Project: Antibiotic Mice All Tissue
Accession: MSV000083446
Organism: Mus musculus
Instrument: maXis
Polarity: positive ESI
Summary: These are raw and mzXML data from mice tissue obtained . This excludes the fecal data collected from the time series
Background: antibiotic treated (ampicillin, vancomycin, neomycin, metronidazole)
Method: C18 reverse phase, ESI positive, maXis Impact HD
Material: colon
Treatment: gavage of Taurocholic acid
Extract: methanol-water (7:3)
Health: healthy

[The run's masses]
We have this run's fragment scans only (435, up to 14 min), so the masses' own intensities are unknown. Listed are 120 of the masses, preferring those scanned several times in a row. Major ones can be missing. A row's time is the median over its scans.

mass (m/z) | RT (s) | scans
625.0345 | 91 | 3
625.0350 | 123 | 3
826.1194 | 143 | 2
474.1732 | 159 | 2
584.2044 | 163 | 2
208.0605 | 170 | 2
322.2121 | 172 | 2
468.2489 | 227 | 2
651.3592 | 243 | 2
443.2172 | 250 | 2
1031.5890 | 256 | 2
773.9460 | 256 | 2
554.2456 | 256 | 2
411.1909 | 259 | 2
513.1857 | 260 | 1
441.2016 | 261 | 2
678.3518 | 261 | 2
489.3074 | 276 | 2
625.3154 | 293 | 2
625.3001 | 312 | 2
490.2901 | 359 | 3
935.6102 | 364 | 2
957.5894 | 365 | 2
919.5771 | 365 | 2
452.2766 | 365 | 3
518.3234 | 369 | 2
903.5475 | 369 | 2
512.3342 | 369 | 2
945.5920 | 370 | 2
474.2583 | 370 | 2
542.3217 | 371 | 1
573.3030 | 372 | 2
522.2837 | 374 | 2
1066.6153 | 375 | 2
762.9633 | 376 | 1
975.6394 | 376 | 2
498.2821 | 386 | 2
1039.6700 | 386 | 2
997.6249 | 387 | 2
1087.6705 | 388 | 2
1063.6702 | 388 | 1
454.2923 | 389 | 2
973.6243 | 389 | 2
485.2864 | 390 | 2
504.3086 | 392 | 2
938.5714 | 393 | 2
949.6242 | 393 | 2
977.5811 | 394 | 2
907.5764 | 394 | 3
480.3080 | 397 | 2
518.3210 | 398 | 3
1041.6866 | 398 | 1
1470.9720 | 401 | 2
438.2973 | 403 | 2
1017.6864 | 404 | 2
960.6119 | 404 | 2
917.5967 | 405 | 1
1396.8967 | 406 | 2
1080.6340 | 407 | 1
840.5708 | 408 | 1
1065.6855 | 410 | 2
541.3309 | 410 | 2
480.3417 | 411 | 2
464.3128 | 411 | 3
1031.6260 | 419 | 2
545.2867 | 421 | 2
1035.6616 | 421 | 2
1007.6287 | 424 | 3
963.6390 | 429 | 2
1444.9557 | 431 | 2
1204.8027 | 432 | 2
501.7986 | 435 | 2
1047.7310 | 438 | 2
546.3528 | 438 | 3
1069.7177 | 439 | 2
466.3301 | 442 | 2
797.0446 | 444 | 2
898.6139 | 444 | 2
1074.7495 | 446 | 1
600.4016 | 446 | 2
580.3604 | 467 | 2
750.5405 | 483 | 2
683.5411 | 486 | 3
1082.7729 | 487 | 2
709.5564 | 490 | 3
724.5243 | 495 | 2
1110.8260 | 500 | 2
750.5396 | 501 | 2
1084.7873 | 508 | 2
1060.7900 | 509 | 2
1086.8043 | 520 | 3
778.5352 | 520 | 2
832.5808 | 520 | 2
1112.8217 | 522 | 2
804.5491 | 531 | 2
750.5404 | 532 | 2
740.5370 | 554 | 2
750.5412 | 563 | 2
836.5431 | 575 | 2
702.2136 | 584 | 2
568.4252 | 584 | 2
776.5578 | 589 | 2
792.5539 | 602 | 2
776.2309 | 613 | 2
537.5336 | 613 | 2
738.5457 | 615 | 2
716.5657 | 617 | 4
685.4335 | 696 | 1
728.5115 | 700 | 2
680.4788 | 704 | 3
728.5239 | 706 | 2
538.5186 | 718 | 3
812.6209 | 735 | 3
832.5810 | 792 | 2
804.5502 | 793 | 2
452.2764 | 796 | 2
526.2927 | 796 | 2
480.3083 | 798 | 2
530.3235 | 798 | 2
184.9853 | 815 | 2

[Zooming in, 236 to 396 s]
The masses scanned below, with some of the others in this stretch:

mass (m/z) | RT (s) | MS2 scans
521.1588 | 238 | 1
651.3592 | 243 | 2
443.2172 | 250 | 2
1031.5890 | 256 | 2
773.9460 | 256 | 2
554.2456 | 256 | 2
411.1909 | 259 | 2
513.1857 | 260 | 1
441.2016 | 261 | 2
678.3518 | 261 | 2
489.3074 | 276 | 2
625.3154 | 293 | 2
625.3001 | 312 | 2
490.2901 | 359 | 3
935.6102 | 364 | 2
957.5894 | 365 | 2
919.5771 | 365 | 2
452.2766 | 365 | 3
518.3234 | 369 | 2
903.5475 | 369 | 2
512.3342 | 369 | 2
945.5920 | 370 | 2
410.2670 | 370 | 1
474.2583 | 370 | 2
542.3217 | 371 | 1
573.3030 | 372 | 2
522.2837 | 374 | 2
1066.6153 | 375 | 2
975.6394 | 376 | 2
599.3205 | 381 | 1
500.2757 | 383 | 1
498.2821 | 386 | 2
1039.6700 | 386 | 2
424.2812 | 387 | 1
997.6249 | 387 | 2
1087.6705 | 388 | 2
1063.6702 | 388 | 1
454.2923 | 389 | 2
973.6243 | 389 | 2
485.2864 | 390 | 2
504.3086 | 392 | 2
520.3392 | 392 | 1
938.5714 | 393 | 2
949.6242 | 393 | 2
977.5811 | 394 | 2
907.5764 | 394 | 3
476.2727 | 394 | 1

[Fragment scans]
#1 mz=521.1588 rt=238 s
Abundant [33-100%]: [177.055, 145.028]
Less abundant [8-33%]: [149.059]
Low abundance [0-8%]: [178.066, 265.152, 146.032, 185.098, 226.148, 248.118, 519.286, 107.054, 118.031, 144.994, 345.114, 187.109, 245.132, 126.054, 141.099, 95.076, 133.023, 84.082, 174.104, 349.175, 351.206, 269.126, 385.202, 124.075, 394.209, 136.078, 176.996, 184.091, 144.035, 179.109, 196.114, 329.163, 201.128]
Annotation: Tentative composition C24H29N2O9S+. Confidence 0.56.
Fragment ions:
345.114: C19H21O4S+
177.055: C10H9O3+
149.059: C9H9O2+
145.028: C9H5O2+
133.023: C3H5N2O4+
126.054: C6H8NO2+
118.031: C4H8NOS+

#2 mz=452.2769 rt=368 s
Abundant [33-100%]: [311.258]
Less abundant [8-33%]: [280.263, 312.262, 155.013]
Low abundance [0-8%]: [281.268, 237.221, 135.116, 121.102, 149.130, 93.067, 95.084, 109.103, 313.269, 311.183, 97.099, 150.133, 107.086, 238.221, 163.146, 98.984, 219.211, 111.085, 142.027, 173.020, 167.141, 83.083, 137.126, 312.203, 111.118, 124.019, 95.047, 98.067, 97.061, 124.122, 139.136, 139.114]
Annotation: Level 3: LPE 16:1 | C21H42NO7P | [M+H]+.
Fragment ions:
311.258: C19H35O3+
280.263: C18H34NO+
237.221: C16H29O+
135.116: C10H15+
121.102: C9H13+

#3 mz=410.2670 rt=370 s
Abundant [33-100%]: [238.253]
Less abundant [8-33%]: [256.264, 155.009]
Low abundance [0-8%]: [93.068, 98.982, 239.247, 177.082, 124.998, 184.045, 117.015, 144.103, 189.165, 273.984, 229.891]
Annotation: Tentative composition C19H41NO6P+. Confidence 0.76.
Fragment ions:
256.264: C16H34NO+
238.253: C16H32N+
144.103: C7H14NO2+

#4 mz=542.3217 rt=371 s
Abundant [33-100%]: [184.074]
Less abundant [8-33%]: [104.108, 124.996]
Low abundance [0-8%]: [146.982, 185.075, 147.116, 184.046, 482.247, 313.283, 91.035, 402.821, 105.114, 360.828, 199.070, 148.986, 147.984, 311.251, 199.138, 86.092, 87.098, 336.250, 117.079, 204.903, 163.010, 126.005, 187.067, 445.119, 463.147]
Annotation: Tentatively the lipid LPC 20:5 (C28H48NO7P, [M+H]+). A better scan would help confirm this. Confidence 0.61.
Fragment ions:
147.116: C11H15+

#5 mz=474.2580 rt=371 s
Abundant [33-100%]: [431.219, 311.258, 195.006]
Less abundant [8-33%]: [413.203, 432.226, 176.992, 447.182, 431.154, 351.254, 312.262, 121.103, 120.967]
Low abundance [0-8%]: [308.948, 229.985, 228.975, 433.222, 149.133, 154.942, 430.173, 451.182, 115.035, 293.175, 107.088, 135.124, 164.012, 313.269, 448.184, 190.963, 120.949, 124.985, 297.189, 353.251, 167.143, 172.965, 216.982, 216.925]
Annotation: Appears at about the same time as scan 2, and together they fit one molecule, C21H42NO7P, as [M+H]+ there and [M+Na]+ here. The ion is then C21H42NNaO7P+.

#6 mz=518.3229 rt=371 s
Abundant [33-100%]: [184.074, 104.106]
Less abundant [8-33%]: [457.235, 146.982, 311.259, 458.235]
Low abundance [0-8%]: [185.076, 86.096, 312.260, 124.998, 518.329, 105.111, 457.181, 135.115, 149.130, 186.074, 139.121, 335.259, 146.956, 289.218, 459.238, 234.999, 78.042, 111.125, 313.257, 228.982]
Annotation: Ion formula C26H49NO7P+; adduct and structure open. A better scan would help confirm this.

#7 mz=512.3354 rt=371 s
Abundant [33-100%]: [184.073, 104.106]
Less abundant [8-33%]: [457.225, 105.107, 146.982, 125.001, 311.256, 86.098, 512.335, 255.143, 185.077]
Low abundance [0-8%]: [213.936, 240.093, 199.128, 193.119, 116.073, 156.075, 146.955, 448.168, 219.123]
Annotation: Ion formula C24H51NO8P+; adduct and structure open. A better scan would help confirm this.

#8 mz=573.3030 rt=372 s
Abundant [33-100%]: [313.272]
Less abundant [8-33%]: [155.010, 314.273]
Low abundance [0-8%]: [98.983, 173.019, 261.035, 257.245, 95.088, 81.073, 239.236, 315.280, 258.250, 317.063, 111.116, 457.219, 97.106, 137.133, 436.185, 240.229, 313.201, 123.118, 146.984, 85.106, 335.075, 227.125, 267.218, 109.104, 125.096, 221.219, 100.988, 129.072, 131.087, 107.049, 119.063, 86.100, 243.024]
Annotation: Ion formula C25H50O12P+; adduct and structure open.

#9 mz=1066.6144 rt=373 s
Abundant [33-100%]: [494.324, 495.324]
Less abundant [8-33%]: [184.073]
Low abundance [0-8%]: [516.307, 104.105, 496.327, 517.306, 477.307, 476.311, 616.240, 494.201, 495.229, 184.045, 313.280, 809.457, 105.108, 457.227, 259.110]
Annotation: Tentative composition C56H94NO14P2+. Another ion of the same compound would help confirm this. Confidence 0.65.
Fragment ions:
494.324: C24H49NO7P+

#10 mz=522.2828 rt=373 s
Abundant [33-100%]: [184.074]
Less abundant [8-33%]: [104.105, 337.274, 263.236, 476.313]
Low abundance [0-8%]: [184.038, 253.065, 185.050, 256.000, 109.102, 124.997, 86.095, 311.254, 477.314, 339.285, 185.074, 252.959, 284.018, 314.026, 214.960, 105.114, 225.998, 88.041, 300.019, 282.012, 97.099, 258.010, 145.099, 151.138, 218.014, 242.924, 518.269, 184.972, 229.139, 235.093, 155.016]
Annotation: Tentative composition C24H45NO9P+. Confidence 0.54. Class: Glycerophospholipids.
Fragment ions:
337.274: C21H37O3+
263.236: C18H31O+
256.000: C9H7NO6P+
184.038: C11H6NO2+
109.102: C8H13+
86.095: C5H12N+

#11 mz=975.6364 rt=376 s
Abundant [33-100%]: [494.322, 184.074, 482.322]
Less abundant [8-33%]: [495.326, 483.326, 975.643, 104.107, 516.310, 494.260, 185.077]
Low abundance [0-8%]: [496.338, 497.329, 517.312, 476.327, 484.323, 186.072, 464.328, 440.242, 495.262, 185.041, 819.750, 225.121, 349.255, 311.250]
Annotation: Tentative composition C45H98N2NaO14P2+. Another ion of the same compound would help confirm this. Confidence 0.62.
Fragment ions:
975.643: C45H98N2NaO14P2+ (precursor)
104.107: C5H14NO+

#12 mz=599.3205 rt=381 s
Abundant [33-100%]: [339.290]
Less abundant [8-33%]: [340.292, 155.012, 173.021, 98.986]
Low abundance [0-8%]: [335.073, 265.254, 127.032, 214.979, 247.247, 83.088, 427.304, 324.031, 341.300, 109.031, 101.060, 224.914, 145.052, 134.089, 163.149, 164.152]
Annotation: Ion C27H52O12P+, likely [M+H]+ of C27H51O12P; structure open. Confidence 0.74. Class: Glycerophospholipids. A better scan would help confirm this.
Fragment ions:
427.304: C24H43O6+
339.290: C21H39O3+
335.073: C9H20O11P+
173.021: C3H10O6P+
101.060: C5H9O2+

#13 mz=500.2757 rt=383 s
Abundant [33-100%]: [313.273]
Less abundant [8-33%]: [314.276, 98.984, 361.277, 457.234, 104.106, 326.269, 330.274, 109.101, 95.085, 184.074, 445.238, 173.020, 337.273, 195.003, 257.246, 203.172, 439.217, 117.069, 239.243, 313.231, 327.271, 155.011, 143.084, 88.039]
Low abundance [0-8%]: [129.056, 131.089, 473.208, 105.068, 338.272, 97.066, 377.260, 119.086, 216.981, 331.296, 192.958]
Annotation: Tentatively the lipid LPE 18:2 (C23H44NO7P, [M+Na]+). Another ion of the same compound would help confirm this. Confidence 0.70.
Fragment ions:
337.273: C21H37O3+
331.296: C21H40NaO+
326.269: C19H36NO3+
313.273: C19H37O3+
195.003: C3H9NaO6P+
119.086: C9H11+
117.069: C9H9+
109.101: C8H13+
104.106: C5H14NO+
97.066: C6H9O+
95.085: C7H11+
88.039: C3H6NO2+

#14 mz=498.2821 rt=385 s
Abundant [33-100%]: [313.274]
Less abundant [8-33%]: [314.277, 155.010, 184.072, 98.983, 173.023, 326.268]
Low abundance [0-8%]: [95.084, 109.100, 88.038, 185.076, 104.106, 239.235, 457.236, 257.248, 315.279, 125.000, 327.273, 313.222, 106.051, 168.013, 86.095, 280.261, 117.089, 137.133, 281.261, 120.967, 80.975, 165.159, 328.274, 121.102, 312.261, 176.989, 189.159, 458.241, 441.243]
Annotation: Likely the lipid LPS 16:0 (C22H44NO9P, [M+H]+). Confidence 0.73.
Fragment ions:
326.268: C19H36NO3+
313.274: C19H37O3+
155.010: C3H8O5P+
125.000: C2H6O4P+
109.100: C8H13+
104.106: C5H14NO+
88.038: C3H6NO2+

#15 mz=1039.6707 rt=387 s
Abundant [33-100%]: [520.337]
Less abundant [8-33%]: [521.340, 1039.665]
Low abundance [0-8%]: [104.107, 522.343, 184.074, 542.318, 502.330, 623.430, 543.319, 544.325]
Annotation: Tentative composition C52H101N2O14P2+. Some main peaks are unassigned, so the spectrum may be mixed.

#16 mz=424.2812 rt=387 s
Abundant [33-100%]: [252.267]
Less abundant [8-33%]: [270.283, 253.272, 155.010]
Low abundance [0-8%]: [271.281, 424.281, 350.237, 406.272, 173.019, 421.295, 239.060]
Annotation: Ion formula C20H43NO6P+; adduct and structure open. A better scan would help confirm this.

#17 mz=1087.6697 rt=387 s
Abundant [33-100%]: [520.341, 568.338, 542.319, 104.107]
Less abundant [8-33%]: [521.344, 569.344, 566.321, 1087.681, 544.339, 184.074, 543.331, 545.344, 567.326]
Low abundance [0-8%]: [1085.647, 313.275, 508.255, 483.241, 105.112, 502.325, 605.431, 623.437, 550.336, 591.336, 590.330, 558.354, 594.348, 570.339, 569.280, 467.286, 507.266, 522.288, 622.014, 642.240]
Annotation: Ion formula C56H101N2O14P2+; adduct and structure open. A better scan would help confirm this. Some main peaks are unassigned, so the spectrum may be mixed.

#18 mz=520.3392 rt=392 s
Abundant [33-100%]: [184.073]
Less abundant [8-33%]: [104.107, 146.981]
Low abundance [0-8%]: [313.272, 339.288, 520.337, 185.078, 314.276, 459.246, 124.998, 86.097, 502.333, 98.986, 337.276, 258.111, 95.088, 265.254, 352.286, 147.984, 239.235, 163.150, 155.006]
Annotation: Tentatively the lipid LPC 18:2 (C26H50NO7P, [M+H]+). Confidence 0.54.
Fragment ions:
520.337: C26H51NO7P+ (precursor)
339.288: C21H39O3+
104.107: C5H14NO+

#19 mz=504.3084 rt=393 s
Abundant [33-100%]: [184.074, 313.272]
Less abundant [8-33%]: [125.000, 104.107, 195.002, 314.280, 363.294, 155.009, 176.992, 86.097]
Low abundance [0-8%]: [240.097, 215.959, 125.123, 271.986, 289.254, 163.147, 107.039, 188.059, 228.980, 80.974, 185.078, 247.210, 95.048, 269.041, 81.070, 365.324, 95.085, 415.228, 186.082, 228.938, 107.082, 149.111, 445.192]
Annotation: Tentative composition C25H47NO7P+.

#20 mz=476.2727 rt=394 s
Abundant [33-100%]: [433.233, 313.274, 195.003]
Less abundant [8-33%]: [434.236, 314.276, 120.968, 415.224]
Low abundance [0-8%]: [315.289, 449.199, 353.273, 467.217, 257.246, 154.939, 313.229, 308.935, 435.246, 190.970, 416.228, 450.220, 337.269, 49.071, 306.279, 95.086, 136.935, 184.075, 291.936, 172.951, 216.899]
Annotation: Tentatively the lipid LPE 16:0 (C21H44NO7P, [M+Na]+). Confidence 0.55.
Fragment ions:
435.246: C19H41NaO7P+
433.233: C19H39NaO7P+
315.289: C19H39O3+
313.274: C19H37O3+
257.246: C16H33O2+
195.003: C3H9NaO6P+
190.970: C3H5NaO6P+
120.968: C2H2O4P+

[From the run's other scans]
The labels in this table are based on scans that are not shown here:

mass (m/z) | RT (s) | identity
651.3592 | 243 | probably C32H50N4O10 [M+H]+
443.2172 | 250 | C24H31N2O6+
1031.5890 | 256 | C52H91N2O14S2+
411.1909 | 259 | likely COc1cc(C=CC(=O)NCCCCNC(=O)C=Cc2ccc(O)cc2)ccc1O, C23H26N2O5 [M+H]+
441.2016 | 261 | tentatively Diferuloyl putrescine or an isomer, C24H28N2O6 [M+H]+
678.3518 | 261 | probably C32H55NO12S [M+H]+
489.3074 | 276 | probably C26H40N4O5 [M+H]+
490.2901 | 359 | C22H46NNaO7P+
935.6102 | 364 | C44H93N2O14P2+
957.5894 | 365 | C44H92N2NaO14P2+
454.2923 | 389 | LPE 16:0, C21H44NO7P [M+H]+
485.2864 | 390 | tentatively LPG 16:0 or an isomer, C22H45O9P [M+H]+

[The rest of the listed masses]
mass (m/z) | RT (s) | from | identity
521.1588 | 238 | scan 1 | tentatively C24H29N2O9S+
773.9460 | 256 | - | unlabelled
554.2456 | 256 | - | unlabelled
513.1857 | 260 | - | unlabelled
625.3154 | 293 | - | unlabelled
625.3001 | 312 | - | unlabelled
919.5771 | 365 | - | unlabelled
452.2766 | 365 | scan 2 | LPE 16:1, C21H42NO7P [M+H]+
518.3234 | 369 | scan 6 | probably C26H49NO7P+
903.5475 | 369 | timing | probably [2M+H]+ of the molecule that gives 452.2766 (LPE 16:1)
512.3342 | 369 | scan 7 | probably C24H51NO8P+
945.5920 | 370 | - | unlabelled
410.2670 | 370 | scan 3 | tentatively C19H41NO6P+
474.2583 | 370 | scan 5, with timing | probably [M+Na]+ of the molecule that gives 452.2766 (LPE 16:1)
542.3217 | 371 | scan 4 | tentatively LPC 20:5, C28H48NO7P [M+H]+
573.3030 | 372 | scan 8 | probably C25H50O12P+
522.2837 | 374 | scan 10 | tentatively C24H45NO9P+
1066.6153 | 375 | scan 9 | tentatively C56H94NO14P2+
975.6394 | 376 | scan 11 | tentatively C45H98N2NaO14P2+
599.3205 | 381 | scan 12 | probably C27H51O12P [M+H]+
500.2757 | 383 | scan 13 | tentatively LPE 18:2, C23H44NO7P [M+Na]+
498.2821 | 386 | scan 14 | likely LPS 16:0, C22H44NO9P [M+H]+
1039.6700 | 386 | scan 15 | tentatively C52H101N2O14P2+ (the spectrum may be mixed)
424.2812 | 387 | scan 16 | probably C20H43NO6P+
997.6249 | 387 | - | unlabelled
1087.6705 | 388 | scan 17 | probably C56H101N2O14P2+ (the spectrum may be mixed)
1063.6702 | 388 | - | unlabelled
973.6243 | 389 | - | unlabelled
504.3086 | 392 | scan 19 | tentatively C25H47NO7P+
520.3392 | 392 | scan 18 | tentatively LPC 18:2, C26H50NO7P [M+H]+
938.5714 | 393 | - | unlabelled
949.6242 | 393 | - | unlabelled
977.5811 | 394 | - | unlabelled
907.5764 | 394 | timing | probably [2M+H]+ of the molecule that gives 476.2727 (tentatively LPE 16:0)
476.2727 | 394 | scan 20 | tentatively LPE 16:0, C21H44NO7P [M+Na]+

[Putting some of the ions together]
- At 365 s, 3 masses probably come from one molecule, LPE 16:1 (C21H42NO7P): 452.2766 [M+H]+, 474.2583 [M+Na]+ and 903.5475 [2M+H]+.
- At 394 s, 2 masses probably come from one molecule, tentatively LPE 16:0 (C21H44NO7P): 476.2727 [M+Na]+ and 907.5764 [2M+H]+.